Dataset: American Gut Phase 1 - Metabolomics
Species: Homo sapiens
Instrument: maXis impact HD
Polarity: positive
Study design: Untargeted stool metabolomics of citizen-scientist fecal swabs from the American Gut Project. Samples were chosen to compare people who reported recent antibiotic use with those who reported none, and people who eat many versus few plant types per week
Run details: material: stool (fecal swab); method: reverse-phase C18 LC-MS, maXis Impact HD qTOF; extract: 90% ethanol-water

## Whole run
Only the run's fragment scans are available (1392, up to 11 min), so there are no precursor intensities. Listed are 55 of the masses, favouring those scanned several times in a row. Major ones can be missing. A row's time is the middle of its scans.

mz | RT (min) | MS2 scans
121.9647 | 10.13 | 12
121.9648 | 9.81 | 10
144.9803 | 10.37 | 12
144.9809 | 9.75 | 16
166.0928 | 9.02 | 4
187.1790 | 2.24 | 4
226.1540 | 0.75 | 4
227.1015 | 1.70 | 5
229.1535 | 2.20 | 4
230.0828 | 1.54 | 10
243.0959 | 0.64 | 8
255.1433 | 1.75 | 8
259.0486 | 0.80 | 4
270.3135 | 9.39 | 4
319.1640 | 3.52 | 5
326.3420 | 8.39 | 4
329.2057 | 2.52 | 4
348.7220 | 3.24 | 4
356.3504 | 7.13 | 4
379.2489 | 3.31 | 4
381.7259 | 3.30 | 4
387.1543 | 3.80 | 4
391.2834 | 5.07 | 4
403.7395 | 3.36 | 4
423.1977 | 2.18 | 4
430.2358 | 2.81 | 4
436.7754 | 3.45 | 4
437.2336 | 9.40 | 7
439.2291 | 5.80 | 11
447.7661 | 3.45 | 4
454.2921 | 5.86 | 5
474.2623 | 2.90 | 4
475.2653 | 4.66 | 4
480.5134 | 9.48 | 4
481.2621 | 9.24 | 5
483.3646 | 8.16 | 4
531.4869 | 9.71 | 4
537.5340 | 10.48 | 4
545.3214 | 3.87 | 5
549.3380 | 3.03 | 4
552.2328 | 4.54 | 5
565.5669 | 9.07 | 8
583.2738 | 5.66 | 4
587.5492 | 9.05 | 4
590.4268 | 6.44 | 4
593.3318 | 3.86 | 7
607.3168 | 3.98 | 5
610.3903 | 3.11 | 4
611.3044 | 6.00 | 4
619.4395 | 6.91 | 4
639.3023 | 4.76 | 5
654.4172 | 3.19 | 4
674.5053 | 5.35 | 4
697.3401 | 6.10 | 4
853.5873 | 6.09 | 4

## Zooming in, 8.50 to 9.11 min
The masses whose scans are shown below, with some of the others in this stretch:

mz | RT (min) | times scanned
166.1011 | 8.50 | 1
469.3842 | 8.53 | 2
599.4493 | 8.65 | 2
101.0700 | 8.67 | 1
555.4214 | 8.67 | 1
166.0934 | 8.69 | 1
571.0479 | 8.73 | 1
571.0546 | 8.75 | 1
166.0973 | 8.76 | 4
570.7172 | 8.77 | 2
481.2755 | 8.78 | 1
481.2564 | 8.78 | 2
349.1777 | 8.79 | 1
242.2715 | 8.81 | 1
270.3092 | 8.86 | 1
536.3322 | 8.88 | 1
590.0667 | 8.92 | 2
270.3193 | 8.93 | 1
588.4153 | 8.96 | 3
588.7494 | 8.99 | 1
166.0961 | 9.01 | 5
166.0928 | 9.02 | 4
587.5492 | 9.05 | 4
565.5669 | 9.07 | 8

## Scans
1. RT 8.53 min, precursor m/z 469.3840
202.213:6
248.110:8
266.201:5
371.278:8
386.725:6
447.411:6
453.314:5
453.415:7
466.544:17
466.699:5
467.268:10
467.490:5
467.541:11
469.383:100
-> Best ion formula, uncertain: C26H54NaO5+. Another ion of the same compound would help confirm this.

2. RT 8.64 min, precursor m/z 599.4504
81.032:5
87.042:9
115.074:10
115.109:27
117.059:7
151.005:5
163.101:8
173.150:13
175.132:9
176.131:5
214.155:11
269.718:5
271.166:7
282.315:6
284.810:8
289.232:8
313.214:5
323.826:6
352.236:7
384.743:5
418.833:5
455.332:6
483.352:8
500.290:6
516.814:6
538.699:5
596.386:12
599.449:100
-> Best ion formula, uncertain: C32H64NaO8+. Another ion of the same compound would help confirm this.

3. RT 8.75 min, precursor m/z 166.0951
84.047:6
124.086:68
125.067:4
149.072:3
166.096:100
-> Ion C8H12N3O+, likely [M+H]+ of C8H11N3O; structure open.
Peak assignments: m/z 124.086 C6H10N3+ loss of C2H2O; m/z 149.072 C8H9N2O+ loss of NH3; m/z 166.096 precursor

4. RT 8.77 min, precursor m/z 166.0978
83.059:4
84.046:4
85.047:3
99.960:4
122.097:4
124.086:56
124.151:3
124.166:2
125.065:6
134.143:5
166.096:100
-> Ion C8H12N3O+, likely [M+H]+ of C8H11N3O; structure open. This scan alone may not settle the call.
Possible structures for C8H11N3O [M+H]+ (probability): CC(=O)Nc1cnc(C)nc1C (in silico), p=0.05; N-(2,5-dimethylpyrimidin-4-yl)acetamide, CC(=O)Nc1nc(C)ncc1C (in silico), p=0.05; N-(4,6-dimethylpyrimidin-2-yl)acetamide, CC(=O)Nc1nc(C)cc(C)n1, p=0.04; 1-(4,6-dimethyl-1,3,5-triazin-2-yl)propan-2-one, CC(=O)Cc1nc(C)nc(C)n1, p=0.04; other, p=0.82
Peak assignments: m/z 83.059 C4H7N2+ loss of C4H5NO; m/z 124.086 C6H10N3+ loss of C2H2O; m/z 166.096 precursor

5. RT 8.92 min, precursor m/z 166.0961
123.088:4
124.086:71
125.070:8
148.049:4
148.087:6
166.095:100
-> Losses from the precursor: C2H2O to 124.086. Fragments with one fitting formula: 124.086 C6H10N3+. No formula scored well. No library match.

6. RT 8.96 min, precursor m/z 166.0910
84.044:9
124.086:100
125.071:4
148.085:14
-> No formula scored well. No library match.

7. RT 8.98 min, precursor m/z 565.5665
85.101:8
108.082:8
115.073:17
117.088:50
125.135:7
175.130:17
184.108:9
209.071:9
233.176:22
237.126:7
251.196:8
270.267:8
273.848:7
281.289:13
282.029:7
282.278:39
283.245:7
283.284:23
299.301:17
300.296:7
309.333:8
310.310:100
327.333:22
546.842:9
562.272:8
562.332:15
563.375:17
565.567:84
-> Best ion formula, uncertain: C36H73N2O2+.

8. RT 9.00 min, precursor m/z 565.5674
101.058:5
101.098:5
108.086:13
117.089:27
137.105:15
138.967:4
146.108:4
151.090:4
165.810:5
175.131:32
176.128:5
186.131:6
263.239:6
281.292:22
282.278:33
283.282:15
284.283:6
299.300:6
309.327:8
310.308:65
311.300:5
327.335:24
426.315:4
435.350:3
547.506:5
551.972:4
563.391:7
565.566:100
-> Best ion formula, uncertain: C36H73N2O2+. This scan alone may not settle the call.

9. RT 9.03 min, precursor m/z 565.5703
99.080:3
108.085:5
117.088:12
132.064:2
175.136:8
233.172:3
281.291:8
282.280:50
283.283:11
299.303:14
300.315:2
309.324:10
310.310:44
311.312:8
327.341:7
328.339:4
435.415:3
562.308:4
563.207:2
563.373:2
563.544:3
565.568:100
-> Best ion formula, uncertain: C36H73N2O2+. This scan alone may not settle the call.
Possible structures for C36H72N2O2 [M+H]+ (probability): N-[2-(hexadecanoylamino)ethyl]octadecanamide, CCCCCCCCCCCCCCCCCC(=O)NCCNC(=O)CCCCCCCCCCCCCCC, p=0.15; N-[4-(hexadecanoylamino)butyl]hexadecanamide, CCCCCCCCCCCCCCCC(=O)NCCCCNC(=O)CCCCCCCCCCCCCCC, p=0.10; other, p=0.75
Peak assignments: m/z 99.080 C6H11O+; m/z 175.136 C12H17N+•; m/z 282.280 C18H36NO+; m/z 299.303 C18H39N2O+; m/z 309.324 C20H41N2+; m/z 310.310 C20H40NO+; m/z 565.568 precursor

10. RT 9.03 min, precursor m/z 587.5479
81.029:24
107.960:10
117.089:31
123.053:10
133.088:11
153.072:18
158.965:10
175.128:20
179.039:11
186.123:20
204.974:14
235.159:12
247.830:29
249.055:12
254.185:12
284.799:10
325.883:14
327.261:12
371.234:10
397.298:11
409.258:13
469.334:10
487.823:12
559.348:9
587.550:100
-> Best ion formula, uncertain: C36H72N2NaO2+. Another ion of the same compound would help confirm this. Much of the strong signal is not assigned to this ion.

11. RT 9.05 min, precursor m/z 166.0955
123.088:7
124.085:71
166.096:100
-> Losses from the precursor: C2H2O to 124.085. Formula candidates: C6H13N3NaO+, score 0.41. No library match.

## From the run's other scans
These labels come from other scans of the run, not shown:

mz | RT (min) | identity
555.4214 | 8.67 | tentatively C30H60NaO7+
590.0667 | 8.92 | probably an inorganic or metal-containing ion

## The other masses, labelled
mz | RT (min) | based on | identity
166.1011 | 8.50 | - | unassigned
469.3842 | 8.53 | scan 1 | tentatively C26H54NaO5+
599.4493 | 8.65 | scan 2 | tentatively C32H64NaO8+
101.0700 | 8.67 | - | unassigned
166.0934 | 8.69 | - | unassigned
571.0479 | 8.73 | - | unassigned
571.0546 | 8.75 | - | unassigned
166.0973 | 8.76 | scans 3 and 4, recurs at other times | probably C8H11N3O [M+H]+ (perhaps background, or a peak's tail)
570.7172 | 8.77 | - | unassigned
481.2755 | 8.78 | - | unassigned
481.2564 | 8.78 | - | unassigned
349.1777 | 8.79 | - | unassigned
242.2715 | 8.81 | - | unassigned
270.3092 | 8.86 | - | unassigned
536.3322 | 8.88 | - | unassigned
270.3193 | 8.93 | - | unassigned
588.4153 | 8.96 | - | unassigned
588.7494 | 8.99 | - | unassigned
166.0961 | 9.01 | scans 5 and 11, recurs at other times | unassigned (perhaps background, or a peak's tail)
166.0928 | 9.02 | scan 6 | unassigned
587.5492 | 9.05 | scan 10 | tentatively C36H72N2NaO2+ (the spectrum may be mixed)
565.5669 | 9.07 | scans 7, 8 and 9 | tentatively C36H73N2O2+